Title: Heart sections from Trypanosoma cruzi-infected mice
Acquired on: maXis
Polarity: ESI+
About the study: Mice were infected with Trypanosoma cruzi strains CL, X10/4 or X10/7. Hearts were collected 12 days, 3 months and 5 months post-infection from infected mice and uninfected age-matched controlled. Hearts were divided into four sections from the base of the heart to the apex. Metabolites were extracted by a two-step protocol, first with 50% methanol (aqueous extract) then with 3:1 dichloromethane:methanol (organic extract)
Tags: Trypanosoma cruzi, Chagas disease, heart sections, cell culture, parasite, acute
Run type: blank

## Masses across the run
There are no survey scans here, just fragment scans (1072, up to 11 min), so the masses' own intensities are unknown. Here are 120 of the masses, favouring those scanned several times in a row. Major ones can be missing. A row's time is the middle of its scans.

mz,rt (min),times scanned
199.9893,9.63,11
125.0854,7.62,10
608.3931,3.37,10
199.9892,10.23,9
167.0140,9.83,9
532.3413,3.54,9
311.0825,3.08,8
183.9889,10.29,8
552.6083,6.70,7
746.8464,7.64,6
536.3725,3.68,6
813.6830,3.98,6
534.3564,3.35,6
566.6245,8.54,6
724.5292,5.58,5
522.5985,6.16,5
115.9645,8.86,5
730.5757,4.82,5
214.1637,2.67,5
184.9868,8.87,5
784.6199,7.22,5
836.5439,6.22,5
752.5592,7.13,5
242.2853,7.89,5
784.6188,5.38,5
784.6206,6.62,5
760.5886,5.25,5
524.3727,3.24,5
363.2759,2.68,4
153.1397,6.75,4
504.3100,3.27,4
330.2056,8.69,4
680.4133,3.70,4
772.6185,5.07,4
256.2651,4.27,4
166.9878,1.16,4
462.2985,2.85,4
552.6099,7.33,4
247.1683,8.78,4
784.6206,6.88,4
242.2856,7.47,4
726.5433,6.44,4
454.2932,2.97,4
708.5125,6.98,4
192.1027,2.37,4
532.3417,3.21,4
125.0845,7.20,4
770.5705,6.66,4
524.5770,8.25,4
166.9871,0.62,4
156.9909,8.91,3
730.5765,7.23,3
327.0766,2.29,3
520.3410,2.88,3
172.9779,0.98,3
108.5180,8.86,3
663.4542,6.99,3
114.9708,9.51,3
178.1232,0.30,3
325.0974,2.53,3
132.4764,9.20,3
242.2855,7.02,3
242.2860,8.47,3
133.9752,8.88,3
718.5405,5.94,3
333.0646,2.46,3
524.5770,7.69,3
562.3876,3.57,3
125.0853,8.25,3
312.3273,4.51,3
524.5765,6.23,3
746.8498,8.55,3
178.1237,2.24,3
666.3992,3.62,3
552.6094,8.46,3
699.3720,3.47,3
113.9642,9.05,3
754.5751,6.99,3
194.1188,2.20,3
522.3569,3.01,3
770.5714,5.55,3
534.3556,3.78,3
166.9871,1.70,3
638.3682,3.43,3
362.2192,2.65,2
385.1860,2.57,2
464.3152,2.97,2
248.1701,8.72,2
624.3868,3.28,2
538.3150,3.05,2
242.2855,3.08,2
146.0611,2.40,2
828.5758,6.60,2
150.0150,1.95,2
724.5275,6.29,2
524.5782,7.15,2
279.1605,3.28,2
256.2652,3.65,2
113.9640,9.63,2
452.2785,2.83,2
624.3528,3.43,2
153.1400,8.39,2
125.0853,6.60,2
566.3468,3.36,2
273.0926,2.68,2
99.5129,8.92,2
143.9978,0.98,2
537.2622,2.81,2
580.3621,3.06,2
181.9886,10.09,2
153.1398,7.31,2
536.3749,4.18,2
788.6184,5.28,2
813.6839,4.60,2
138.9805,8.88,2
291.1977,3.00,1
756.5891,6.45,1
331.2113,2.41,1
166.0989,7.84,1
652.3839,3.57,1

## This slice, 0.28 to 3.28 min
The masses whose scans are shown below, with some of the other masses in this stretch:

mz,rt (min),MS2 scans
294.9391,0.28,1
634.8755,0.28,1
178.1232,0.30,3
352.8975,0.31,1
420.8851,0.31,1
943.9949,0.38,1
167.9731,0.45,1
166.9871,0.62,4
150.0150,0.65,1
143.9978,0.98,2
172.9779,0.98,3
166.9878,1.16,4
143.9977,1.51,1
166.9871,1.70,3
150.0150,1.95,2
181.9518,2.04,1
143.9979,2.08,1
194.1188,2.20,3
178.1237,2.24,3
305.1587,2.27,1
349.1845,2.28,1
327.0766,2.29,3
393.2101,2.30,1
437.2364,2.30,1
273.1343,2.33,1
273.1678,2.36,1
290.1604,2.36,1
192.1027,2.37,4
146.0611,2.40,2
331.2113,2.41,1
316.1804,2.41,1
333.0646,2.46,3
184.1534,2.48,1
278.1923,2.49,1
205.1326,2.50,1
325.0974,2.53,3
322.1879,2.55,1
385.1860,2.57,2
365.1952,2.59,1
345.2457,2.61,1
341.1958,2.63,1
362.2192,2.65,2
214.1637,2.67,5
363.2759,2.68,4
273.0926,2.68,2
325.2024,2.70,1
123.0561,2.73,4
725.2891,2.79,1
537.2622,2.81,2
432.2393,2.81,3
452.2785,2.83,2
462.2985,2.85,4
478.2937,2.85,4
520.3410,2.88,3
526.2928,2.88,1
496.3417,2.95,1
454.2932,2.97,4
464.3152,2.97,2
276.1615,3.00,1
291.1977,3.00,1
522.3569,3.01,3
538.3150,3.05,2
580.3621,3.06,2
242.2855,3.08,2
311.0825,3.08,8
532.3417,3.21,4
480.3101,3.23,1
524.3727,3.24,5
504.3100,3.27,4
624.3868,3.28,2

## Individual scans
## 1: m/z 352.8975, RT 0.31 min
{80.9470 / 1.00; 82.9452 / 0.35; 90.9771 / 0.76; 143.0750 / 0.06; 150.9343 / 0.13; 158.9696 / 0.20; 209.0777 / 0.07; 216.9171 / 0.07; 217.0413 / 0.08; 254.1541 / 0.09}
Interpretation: Reads as inorganic or metal-containing ion. Confidence 0.80.

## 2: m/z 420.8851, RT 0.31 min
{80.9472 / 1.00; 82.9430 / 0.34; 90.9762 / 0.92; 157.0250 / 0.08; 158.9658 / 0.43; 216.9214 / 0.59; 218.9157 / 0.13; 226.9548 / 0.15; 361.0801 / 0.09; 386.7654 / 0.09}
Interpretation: Reads as inorganic or metal-containing ion. Confidence 0.80.

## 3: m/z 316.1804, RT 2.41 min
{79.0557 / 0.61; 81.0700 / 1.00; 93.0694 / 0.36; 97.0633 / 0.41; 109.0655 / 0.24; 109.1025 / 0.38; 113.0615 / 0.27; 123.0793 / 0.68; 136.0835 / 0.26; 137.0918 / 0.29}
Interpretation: By mass alone: 113.0615 C6H9O2+, 109.1025 C8H13+, 79.0557 C6H7+.

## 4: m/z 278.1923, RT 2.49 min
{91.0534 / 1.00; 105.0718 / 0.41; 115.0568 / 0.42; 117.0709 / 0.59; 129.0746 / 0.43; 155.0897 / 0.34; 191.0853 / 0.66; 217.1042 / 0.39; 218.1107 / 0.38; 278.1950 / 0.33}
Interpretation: Composition C20H24N+; not identified further. Much of the strong signal is not assigned to this ion.

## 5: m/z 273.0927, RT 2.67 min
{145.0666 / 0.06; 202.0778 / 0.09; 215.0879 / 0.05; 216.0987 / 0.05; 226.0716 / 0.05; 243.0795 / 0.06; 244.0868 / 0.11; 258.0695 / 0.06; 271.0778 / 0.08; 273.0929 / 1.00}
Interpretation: Tentative composition C19H13O2+. This scan alone may not settle the call.

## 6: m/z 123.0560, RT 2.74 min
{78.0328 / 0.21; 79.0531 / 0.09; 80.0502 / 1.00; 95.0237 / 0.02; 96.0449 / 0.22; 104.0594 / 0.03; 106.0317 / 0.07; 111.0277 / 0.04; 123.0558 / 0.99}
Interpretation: Composition C6H7N2O+; not identified further. Confidence 1.00.

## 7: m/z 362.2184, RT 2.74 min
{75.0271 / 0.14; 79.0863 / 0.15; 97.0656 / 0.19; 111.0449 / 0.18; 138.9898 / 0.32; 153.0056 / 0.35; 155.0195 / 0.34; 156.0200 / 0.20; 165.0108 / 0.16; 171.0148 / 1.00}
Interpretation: No annotation.

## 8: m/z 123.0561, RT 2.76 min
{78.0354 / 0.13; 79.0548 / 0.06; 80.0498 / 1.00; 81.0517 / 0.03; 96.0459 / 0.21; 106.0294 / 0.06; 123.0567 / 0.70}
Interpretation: Composition C6H7N2O+; not identified further. Confidence 1.00. Class: Pyridines and derivatives.

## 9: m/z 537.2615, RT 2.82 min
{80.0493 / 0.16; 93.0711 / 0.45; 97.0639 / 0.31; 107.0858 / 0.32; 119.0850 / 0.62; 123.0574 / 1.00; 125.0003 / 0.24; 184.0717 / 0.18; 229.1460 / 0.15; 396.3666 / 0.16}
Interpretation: By mass alone: 93.0711 C7H9+.

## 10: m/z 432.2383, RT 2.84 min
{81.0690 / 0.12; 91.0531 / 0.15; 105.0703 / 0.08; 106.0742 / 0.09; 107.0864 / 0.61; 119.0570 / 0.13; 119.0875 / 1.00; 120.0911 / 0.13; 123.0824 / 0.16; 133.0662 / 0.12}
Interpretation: Composition C24H34NO6+; not identified further. This scan alone may not settle the call. Confidence 0.95.

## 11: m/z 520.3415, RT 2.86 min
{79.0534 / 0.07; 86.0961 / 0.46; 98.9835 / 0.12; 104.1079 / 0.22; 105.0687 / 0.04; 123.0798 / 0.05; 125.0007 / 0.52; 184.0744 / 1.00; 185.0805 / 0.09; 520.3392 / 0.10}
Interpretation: Level 3: LPC 18:2 | C26H50NO7P | [M+H]+. Double-bond position and branching are not determined.

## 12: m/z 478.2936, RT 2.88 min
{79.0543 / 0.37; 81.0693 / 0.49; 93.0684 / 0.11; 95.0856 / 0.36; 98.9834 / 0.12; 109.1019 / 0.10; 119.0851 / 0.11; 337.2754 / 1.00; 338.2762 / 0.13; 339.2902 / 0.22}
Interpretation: LPE 18:2, C23H44NO7P, [M+H]+; lysophosphatidylethanolamine by its class-specific fragments. Double-bond position and branching are not determined.

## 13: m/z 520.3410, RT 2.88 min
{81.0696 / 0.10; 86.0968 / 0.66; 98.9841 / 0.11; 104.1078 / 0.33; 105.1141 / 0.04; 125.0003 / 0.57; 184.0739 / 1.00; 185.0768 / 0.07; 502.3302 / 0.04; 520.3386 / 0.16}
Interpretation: LPC 18:2, C26H50NO7P, [M+H]+; lysophosphatidylcholine by its class-specific fragments.

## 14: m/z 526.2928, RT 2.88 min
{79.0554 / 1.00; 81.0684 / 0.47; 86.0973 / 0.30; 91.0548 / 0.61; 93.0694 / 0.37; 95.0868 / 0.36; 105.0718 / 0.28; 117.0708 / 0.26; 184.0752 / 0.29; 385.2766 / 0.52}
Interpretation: Losses from the precursor: C2H8NO4P to 385.2766. Composition C27H45NO7P+; not identified further. Confidence 0.97. Class: Glycerophospholipids. This scan alone may not settle the call.

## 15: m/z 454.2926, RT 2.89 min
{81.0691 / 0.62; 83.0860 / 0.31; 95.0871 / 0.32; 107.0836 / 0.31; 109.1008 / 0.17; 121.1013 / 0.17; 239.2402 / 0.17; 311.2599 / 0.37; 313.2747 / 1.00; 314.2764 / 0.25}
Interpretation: Level 3: LPE 16:0 | C21H44NO7P | [M+H]+.

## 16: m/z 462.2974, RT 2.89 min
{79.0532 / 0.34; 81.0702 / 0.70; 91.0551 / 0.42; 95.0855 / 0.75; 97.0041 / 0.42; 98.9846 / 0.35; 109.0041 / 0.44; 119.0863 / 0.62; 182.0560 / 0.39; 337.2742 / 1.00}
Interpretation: Tentatively the lipid LPE O-18:3 (C23H44NO6P, [M+H]+). This scan alone may not settle the call. Confidence 0.68.

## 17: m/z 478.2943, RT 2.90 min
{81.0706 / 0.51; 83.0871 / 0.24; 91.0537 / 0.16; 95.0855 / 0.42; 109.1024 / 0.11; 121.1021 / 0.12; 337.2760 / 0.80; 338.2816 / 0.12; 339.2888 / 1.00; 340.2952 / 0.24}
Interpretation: Level 3: LPE 18:2 | C23H44NO7P | [M+H]+. Double-bond position and branching are not determined.

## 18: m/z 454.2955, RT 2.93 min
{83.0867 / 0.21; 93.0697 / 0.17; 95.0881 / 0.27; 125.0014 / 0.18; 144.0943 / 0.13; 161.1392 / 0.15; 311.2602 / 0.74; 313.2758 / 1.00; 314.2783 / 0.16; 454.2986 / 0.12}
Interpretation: Lipid: LPE 16:0 (C21H44NO7P, [M+H]+). Branching and the place of the chain on the backbone are not determined.

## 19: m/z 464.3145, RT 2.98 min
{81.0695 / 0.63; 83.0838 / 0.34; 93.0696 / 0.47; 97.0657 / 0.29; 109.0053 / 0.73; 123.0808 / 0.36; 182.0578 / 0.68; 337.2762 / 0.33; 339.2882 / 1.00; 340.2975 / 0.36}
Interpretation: Tentatively the lipid LPE O-18:2 (C23H46NO6P, [M+H]+). This scan alone may not settle the call. Confidence 0.65.

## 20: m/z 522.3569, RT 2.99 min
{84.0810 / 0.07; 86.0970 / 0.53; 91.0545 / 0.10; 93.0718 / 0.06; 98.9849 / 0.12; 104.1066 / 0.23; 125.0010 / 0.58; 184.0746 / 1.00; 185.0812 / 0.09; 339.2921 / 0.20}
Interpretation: Fragments are those of a lysophosphatidylcholine. Mass fits LPC 18:1, C26H52NO7P, as [M+H]+.

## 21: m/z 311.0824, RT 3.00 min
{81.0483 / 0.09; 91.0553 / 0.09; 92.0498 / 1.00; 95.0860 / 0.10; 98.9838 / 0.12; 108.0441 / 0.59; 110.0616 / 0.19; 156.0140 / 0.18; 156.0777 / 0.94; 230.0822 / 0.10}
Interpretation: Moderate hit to Sulfadimethoxine, COc1cc(NS(=O)(=O)c2ccc(N)cc2)nc(OC)n1; C12H14N4O4S as [M+H]+. The formula is firmer than the structure.

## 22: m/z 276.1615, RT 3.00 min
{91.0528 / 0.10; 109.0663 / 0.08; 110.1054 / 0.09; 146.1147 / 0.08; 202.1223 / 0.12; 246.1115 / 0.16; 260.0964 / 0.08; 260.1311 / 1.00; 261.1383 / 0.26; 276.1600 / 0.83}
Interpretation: C16H22NO3+; most likely C16H21NO3 as [M+H]+. No structure assigned. This scan alone may not settle the call. Confidence 0.73.

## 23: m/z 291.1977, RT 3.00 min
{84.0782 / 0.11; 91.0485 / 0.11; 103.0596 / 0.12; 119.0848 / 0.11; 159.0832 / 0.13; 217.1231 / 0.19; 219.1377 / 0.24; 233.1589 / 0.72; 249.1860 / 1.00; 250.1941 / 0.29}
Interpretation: Losses from the precursor: C2H2O to 249.1860. Tentative composition C18H27O3+. This scan alone may not settle the call. Confidence 0.74.

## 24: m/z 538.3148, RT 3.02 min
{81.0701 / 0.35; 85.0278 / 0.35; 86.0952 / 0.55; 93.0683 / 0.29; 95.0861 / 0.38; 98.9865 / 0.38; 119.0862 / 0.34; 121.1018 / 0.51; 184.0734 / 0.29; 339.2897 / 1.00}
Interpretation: Likely the lipid PE 20:1;O (C25H48NO9P, [M+H]+). This scan alone may not settle the call. Confidence 0.77.

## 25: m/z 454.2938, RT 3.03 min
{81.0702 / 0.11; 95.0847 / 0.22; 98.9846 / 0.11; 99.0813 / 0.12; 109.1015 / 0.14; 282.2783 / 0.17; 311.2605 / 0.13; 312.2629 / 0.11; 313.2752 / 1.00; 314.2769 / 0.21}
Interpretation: [M+H]+ of LPE 16:0, C21H44NO7P (rule-based lipid annotation). Branching and the place of the chain on the backbone are not determined.

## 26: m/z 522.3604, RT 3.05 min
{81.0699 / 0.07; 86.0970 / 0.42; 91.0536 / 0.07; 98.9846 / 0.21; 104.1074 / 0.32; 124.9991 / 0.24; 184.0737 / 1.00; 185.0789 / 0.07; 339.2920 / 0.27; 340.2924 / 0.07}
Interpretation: [M+H]+ of C26H52NO7P. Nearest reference: LPC 18:1; the fit is partial. The chain is known only by its carbons and double bonds.

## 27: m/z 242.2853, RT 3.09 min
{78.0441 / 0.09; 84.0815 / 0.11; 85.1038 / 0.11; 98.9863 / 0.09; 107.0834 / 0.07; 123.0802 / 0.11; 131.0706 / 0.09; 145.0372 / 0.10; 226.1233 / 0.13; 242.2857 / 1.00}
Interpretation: Tentative composition C16H36N+. This scan alone may not settle the call.

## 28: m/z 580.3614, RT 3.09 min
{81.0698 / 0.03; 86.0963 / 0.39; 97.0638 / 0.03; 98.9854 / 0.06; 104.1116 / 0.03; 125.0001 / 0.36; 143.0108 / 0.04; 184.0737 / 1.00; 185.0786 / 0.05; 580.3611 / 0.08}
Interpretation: C28H55NO9P+; most likely C28H54NO9P as [M+H]+. No structure assigned. Confidence 0.91.

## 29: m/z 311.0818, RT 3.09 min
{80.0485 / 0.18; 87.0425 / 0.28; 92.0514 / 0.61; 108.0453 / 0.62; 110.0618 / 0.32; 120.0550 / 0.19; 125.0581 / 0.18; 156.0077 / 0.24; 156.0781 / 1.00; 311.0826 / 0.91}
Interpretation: Likely Sulfadimethoxine, COc1cc(NS(=O)(=O)c2ccc(N)cc2)nc(OC)n1 (C12H14N4O4S, [M+H]+). Confidence 0.78.
Ranked candidates for C12H14N4O4S [M+H]+: Sulfadimethoxine, COc1cc(NS(=O)(=O)c2ccc(N)cc2)nc(OC)n1 78%; sulphamoprine, COc1cc(OC)nc(NS(=O)(=O)c2ccc(N)cc2)n1 3%; other 19%

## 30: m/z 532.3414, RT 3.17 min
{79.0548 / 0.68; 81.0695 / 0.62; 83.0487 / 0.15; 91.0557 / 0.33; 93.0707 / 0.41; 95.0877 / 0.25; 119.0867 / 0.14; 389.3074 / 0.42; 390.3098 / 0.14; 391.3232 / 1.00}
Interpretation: Composition C27H51NO7P+; not identified further. Confidence 0.99.

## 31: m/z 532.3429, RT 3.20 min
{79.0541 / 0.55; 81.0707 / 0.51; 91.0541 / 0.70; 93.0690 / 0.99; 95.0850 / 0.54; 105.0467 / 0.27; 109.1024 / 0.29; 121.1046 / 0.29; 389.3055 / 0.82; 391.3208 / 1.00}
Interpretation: LPE 22:3, C27H50NO7P, [M+H]+; lysophosphatidylethanolamine by its class-specific fragments.

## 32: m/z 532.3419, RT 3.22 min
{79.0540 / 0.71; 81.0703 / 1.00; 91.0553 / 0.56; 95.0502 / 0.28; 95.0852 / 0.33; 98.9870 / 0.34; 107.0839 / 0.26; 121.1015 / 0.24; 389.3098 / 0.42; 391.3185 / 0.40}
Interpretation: lysophosphatidylethanolamine; LPE 22:3; C27H50NO7P; [M+H]+.

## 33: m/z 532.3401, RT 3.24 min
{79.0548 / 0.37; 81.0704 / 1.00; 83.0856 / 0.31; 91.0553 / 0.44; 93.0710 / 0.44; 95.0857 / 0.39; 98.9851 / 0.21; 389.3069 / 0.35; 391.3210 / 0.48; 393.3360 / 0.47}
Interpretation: Composition C27H51NO7P+; not identified further. Confidence 0.99.

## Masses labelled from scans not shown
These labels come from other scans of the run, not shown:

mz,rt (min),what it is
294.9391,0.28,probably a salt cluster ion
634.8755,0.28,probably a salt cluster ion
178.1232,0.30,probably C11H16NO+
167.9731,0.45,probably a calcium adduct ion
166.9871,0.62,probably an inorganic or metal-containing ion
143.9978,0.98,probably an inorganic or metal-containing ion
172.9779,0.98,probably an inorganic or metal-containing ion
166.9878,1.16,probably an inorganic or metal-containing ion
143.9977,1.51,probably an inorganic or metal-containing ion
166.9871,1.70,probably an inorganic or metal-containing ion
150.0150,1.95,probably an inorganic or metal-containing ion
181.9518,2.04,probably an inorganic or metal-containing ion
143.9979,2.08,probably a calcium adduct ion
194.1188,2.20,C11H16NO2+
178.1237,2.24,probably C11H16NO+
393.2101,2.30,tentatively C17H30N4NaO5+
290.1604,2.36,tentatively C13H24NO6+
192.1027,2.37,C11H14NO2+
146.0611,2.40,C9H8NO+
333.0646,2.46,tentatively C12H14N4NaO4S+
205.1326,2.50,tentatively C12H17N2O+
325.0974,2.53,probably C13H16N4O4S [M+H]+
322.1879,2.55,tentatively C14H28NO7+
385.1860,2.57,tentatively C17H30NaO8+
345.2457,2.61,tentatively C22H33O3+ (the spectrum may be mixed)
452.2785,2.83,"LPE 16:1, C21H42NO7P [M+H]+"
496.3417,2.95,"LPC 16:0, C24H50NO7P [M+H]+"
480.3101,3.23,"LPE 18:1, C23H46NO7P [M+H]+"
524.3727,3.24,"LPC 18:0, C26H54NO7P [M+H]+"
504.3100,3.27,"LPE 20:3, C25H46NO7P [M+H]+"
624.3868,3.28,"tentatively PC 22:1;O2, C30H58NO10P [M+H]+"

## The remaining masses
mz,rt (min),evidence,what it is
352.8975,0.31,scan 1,probably an inorganic or metal-containing ion
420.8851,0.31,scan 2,probably an inorganic or metal-containing ion
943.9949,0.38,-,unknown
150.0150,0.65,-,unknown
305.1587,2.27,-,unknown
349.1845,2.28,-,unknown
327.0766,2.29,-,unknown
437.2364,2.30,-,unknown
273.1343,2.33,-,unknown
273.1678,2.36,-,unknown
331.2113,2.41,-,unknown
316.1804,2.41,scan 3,unknown
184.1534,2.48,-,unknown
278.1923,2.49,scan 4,probably C20H24N+ (the spectrum may be mixed)
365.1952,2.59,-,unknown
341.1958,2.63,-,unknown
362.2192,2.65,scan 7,unknown
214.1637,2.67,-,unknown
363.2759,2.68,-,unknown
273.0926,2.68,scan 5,tentatively C19H13O2+
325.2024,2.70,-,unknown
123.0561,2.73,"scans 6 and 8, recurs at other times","C6H7N2O+ (perhaps background, or a peak's tail)"
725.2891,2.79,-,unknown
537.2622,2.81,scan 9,unknown
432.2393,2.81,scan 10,probably C24H34NO6+
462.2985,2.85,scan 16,"tentatively LPE O-18:3, C23H44NO6P [M+H]+"
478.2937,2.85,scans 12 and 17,"LPE 18:2, C23H44NO7P [M+H]+"
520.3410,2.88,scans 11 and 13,"LPC 18:2, C26H50NO7P [M+H]+"
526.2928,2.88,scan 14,probably C27H45NO7P+
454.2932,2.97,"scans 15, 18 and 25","LPE 16:0, C21H44NO7P [M+H]+"
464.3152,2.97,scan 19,"tentatively LPE O-18:2, C23H46NO6P [M+H]+"
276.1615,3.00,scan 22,probably C16H21NO3 [M+H]+
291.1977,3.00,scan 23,tentatively C18H27O3+
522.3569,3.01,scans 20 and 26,"LPC 18:1, C26H52NO7P [M+H]+"
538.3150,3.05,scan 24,"likely PE 20:1;O, C25H48NO9P [M+H]+"
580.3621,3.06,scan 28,probably C28H54NO9P [M+H]+
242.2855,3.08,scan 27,tentatively C16H36N+
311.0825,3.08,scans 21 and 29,"likely Sulfadimethoxine, C12H14N4O4S [M+H]+, often an added standard"
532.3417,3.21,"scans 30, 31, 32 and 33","LPE 22:3, C27H50NO7P [M+H]+"